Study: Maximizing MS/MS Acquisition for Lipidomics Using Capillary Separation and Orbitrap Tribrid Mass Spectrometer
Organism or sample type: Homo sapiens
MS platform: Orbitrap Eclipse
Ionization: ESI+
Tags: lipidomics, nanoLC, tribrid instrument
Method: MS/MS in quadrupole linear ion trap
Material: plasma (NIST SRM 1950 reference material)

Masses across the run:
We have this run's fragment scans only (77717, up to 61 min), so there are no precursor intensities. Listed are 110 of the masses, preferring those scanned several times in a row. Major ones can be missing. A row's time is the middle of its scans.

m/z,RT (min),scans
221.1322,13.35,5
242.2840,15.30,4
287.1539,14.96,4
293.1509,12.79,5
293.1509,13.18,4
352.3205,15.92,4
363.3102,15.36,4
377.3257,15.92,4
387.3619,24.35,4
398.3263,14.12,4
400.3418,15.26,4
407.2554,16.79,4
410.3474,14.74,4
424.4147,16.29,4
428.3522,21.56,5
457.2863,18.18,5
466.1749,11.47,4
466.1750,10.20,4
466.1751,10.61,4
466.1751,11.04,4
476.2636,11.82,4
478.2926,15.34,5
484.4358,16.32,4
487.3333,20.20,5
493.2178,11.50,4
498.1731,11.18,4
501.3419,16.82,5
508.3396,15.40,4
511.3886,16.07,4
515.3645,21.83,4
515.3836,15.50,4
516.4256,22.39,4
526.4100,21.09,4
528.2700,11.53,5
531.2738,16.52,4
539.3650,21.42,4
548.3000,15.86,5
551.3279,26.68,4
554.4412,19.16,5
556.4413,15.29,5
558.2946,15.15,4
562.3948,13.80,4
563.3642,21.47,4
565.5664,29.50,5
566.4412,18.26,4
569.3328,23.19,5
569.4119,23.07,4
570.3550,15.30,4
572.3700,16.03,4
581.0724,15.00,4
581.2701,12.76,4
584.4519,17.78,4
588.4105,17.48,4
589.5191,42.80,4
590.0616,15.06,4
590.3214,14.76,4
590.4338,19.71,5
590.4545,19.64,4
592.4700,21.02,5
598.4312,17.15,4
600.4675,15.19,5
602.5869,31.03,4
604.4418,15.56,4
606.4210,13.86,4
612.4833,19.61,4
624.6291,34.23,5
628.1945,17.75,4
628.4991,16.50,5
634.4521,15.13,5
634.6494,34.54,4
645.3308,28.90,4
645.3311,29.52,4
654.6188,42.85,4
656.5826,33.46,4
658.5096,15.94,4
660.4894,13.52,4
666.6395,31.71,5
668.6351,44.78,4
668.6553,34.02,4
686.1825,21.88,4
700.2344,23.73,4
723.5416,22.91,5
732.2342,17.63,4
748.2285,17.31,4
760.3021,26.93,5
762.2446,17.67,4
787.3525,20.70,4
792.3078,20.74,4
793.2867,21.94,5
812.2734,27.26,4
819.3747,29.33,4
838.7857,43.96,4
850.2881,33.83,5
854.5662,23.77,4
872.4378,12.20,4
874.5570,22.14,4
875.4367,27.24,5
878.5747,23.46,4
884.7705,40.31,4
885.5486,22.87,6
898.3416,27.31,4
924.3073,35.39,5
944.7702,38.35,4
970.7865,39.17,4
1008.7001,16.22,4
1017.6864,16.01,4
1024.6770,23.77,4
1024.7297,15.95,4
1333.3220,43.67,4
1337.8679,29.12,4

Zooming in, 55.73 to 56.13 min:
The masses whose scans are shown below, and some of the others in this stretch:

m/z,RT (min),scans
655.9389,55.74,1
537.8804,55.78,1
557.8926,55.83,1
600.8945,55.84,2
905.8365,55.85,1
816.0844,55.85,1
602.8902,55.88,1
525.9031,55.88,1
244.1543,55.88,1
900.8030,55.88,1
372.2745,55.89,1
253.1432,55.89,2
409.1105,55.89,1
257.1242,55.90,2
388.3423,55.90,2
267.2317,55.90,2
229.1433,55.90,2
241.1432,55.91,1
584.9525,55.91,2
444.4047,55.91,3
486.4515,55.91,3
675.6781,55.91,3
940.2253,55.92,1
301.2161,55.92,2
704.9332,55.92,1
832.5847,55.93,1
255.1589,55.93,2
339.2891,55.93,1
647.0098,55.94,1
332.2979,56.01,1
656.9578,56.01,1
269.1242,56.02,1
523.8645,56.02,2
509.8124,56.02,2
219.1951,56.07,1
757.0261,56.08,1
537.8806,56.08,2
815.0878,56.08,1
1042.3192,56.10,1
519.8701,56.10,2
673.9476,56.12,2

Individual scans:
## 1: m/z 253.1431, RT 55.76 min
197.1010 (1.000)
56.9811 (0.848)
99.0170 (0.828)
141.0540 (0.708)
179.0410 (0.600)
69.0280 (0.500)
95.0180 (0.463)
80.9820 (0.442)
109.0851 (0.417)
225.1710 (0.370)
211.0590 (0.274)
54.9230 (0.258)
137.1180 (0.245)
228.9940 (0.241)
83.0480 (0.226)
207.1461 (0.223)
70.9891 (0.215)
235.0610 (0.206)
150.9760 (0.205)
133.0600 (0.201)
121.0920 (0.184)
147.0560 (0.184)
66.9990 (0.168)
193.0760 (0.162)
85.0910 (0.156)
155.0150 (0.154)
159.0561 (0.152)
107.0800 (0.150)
No confident formula. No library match.

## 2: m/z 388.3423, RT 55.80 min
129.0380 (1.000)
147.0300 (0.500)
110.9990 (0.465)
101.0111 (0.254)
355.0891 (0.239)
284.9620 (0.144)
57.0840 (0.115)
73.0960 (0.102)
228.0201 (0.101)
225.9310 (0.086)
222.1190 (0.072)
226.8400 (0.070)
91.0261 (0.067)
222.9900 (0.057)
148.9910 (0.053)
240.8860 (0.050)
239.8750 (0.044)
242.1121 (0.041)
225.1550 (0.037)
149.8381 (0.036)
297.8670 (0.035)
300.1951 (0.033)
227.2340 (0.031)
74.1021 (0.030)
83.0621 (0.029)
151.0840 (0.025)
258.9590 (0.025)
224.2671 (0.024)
Best ion formula, uncertain: C22H46NO4+. This scan alone may not settle the call. Some main peaks are unassigned, so the spectrum may be mixed.

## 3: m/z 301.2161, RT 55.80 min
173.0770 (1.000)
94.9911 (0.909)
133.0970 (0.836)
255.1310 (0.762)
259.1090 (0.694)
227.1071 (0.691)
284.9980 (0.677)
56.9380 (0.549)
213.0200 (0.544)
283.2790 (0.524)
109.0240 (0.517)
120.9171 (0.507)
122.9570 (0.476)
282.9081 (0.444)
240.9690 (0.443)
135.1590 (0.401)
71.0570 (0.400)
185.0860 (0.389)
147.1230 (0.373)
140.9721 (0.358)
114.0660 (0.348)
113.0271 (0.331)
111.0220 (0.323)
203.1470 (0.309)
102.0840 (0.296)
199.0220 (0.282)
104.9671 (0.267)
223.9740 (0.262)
No confident formula. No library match.

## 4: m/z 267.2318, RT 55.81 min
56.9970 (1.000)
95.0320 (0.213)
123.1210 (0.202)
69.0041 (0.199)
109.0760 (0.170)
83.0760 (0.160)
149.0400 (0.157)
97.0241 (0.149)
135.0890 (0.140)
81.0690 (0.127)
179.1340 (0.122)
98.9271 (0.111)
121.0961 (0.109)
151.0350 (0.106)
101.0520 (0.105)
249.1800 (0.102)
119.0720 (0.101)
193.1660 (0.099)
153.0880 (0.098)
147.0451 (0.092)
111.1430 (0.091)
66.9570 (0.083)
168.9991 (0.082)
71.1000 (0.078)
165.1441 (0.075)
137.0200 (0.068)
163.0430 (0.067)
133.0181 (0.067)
Best ion formula, uncertain: C17H31O2+. Some main peaks are unassigned, so the spectrum may be mixed.

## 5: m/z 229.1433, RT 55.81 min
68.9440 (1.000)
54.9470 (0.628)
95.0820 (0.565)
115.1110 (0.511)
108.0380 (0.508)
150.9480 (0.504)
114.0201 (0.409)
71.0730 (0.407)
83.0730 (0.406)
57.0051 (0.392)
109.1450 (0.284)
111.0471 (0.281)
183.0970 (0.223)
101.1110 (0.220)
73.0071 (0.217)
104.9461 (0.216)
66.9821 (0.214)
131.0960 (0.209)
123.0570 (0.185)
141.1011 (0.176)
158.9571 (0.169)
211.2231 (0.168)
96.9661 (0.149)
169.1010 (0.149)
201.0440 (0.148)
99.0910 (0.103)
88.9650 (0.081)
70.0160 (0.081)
Best ion formula, uncertain: C12H21O4+. Another ion of the same compound would help confirm this.

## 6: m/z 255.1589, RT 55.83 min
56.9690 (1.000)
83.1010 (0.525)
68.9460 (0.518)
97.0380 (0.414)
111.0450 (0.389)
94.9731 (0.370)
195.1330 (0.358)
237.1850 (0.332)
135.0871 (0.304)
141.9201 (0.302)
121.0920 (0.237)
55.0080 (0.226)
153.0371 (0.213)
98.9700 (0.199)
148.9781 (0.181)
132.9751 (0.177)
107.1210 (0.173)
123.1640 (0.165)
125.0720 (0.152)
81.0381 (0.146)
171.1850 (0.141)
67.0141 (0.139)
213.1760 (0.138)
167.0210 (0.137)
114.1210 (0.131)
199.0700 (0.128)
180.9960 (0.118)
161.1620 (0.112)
No confident formula. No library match.

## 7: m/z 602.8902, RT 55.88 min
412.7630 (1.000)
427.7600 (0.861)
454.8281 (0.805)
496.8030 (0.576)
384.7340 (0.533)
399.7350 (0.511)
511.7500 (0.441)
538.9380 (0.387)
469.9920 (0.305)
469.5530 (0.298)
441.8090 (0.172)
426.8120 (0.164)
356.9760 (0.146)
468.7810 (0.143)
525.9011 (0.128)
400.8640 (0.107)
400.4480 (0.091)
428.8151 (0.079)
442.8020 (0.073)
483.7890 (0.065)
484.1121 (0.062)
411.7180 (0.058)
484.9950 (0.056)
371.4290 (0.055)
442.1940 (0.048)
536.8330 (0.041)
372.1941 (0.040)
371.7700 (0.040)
Likely inorganic or metal-containing ion.

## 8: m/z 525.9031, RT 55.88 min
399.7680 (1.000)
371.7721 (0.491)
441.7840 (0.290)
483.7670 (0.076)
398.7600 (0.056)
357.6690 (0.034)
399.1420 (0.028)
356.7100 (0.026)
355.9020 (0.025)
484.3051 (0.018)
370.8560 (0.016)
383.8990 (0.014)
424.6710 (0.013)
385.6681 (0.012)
Likely inorganic or metal-containing ion.

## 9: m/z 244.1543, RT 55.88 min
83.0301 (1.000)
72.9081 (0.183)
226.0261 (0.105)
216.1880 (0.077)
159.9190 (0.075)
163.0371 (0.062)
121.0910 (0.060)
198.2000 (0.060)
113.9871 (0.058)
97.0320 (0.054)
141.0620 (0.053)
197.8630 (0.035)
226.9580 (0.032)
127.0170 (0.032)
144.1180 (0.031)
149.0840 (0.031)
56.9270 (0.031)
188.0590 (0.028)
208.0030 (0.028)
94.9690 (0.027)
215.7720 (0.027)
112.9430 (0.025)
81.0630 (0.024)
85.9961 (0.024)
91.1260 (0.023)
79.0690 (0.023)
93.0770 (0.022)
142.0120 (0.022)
Best ion formula, uncertain: C12H22NO4+. Some main peaks are unassigned, so the spectrum may be mixed.

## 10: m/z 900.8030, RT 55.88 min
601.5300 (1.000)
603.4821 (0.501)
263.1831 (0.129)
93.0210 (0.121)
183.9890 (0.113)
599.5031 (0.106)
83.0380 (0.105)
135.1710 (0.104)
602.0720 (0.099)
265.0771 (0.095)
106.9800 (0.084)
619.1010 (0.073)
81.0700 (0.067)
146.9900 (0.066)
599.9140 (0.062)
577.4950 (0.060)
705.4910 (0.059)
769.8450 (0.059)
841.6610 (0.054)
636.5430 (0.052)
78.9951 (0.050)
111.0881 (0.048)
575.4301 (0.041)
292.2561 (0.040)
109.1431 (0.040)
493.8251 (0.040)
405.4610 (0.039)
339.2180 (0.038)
Best ion formula, uncertain: C57H106NO6+.

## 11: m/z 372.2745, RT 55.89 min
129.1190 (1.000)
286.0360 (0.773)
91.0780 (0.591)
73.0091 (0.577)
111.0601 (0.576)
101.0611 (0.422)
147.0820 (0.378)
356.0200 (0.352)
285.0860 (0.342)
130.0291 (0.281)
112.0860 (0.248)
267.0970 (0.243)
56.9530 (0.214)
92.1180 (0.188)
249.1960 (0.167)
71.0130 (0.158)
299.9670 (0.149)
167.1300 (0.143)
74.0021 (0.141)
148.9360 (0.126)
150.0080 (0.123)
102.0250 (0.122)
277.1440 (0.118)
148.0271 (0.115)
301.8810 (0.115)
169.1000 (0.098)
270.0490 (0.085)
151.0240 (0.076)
Best ion formula, uncertain: C20H38NO5+. Some main peaks are unassigned, so the spectrum may be mixed.

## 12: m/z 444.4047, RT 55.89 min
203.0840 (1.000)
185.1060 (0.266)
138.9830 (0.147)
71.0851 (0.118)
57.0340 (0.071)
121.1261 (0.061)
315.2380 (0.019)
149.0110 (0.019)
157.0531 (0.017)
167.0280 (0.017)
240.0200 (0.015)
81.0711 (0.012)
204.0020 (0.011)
Best ion formula, uncertain: C26H54NO4+. This scan alone may not settle the call.

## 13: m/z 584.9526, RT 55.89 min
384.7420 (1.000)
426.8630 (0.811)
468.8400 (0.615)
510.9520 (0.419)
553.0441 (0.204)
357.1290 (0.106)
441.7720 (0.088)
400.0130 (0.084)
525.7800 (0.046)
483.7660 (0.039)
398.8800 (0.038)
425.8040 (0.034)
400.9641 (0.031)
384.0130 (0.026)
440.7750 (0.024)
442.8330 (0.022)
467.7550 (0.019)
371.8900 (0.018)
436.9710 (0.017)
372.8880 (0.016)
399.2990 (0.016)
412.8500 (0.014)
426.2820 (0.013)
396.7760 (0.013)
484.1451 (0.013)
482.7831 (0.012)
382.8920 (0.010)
Likely inorganic or metal-containing ion.

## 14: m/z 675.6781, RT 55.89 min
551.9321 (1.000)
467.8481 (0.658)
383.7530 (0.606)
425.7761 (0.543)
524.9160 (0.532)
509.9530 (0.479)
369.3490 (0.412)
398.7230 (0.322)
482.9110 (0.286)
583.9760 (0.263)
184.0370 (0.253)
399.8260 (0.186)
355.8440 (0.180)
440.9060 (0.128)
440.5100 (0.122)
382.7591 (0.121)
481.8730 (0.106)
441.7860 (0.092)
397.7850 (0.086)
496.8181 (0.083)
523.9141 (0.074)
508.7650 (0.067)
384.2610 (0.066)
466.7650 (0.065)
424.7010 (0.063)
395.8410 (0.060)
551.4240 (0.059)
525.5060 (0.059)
Likely inorganic or metal-containing ion.

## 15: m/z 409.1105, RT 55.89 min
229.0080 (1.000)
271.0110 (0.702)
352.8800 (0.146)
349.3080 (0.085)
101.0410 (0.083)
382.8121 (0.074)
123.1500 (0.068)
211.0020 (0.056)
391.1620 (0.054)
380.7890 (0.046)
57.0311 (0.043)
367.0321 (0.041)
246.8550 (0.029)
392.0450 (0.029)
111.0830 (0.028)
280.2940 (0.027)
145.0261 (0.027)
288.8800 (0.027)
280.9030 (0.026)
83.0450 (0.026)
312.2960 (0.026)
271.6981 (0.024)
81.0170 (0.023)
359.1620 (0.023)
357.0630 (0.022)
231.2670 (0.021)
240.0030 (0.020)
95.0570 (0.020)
No confident formula. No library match.

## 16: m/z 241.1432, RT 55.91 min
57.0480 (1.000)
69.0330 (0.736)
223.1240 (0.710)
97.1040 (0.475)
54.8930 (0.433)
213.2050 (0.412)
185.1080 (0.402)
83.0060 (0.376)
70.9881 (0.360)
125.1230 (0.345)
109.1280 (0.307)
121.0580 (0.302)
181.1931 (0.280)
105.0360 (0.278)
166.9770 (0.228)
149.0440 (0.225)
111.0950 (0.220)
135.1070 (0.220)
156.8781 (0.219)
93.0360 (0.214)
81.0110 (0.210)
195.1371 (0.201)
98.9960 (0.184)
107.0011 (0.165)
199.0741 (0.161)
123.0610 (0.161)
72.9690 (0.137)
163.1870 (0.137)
Precursor loses CH2O2 to 195.1371. No confident formula. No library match.

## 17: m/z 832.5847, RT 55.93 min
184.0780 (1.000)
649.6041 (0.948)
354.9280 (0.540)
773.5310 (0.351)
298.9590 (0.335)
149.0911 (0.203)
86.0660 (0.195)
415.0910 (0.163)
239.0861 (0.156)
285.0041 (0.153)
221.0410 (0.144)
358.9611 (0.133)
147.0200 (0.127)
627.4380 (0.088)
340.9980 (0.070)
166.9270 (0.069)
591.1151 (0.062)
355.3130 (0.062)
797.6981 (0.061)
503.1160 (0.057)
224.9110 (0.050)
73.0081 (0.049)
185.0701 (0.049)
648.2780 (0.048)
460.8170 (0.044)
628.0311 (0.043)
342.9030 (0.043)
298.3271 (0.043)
Best ion formula, uncertain: C48H83NO8P+.

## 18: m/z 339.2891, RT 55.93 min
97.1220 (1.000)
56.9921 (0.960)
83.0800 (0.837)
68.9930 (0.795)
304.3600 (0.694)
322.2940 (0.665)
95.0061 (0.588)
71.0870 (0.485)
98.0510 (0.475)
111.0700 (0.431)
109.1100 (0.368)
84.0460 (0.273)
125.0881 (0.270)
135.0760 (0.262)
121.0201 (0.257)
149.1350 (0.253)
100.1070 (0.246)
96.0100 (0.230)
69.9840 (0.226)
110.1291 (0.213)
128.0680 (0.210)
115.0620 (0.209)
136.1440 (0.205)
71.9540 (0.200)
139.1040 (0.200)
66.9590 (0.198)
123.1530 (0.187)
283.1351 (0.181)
No confident formula. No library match.

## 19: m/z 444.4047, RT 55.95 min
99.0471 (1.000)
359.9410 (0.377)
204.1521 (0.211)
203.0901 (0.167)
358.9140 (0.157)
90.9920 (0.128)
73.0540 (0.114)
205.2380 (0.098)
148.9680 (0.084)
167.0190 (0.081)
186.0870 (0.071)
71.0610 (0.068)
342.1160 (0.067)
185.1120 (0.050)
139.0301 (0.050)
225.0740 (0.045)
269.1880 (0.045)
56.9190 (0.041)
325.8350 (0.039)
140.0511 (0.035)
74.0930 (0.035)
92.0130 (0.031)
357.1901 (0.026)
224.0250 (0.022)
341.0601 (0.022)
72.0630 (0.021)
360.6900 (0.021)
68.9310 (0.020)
Ion formula C26H54NO4+; adduct and structure open. This scan alone may not settle the call. Some main peaks are unassigned, so the spectrum may be mixed.

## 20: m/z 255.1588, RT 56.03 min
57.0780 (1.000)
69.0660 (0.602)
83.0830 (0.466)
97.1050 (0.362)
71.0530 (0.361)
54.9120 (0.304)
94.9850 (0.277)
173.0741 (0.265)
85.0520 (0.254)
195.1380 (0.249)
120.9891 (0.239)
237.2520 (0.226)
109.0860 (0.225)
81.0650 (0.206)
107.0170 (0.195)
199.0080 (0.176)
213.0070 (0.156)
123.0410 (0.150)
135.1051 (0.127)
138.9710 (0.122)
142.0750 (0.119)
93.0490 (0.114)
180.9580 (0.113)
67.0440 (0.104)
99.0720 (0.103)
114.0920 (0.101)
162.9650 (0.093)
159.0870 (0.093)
Precursor loses C2H4O2 to 195.1380. No confident formula. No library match.

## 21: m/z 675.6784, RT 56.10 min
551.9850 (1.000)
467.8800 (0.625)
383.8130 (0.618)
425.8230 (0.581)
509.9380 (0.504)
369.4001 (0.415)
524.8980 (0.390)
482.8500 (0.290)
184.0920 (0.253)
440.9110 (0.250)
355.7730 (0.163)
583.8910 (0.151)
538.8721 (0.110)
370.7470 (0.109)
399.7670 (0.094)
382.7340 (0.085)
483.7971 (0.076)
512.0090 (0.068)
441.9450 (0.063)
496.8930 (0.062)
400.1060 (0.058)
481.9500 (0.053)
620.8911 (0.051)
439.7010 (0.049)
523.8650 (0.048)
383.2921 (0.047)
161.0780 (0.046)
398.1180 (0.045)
Likely inorganic or metal-containing ion.

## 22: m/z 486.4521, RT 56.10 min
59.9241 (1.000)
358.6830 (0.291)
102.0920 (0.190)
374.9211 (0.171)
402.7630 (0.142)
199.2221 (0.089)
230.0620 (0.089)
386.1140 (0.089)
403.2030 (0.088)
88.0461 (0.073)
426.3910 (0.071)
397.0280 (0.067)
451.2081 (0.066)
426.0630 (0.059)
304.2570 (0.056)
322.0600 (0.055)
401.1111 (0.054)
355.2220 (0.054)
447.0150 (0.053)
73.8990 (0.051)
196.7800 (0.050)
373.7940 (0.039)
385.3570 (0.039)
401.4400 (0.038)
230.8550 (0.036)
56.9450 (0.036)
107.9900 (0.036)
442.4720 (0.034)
Best ion formula, uncertain: C29H60NO4+. Some main peaks are unassigned, so the spectrum may be mixed.

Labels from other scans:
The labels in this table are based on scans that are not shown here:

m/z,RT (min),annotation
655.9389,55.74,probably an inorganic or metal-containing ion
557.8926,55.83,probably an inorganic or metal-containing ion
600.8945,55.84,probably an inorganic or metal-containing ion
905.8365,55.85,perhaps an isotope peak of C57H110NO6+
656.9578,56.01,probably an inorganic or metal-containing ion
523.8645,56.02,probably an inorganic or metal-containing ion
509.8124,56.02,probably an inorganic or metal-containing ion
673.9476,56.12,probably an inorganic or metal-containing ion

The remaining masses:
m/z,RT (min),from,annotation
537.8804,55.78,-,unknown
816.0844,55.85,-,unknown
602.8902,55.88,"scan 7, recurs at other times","probably an inorganic or metal-containing ion (perhaps background, or a peak's tail)"
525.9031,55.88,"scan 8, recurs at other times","probably an inorganic or metal-containing ion (perhaps background, or a peak's tail)"
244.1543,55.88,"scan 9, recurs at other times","tentatively C12H22NO4+ (the spectrum may be mixed) (perhaps background, or a peak's tail)"
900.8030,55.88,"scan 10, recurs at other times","tentatively C57H106NO6+ (perhaps background, or a peak's tail)"
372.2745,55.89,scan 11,tentatively C20H38NO5+ (the spectrum may be mixed)
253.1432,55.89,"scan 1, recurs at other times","unknown (perhaps background, or a peak's tail)"
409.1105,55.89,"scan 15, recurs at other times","unknown (perhaps background, or a peak's tail)"
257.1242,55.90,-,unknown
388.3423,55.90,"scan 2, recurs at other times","tentatively C22H46NO4+ (the spectrum may be mixed) (perhaps background, or a peak's tail)"
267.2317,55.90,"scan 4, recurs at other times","tentatively C17H31O2+ (the spectrum may be mixed) (perhaps background, or a peak's tail)"
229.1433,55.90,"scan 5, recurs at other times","tentatively C12H21O4+ (perhaps background, or a peak's tail)"
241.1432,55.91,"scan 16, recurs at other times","unknown (perhaps background, or a peak's tail)"
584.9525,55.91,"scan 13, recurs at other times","probably an inorganic or metal-containing ion (perhaps background, or a peak's tail)"
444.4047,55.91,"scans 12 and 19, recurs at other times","tentatively C26H54NO4+ (perhaps background, or a peak's tail)"
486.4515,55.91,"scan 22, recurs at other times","tentatively C29H60NO4+ (the spectrum may be mixed) (perhaps background, or a peak's tail)"
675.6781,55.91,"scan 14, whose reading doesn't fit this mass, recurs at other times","unknown (perhaps background, or a peak's tail)"
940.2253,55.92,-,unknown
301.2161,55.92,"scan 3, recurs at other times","unknown (perhaps background, or a peak's tail)"
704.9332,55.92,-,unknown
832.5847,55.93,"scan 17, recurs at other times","tentatively C48H83NO8P+ (perhaps background, or a peak's tail)"
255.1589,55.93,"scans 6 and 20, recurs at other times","unknown (perhaps background, or a peak's tail)"
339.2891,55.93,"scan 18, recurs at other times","unknown (perhaps background, or a peak's tail)"
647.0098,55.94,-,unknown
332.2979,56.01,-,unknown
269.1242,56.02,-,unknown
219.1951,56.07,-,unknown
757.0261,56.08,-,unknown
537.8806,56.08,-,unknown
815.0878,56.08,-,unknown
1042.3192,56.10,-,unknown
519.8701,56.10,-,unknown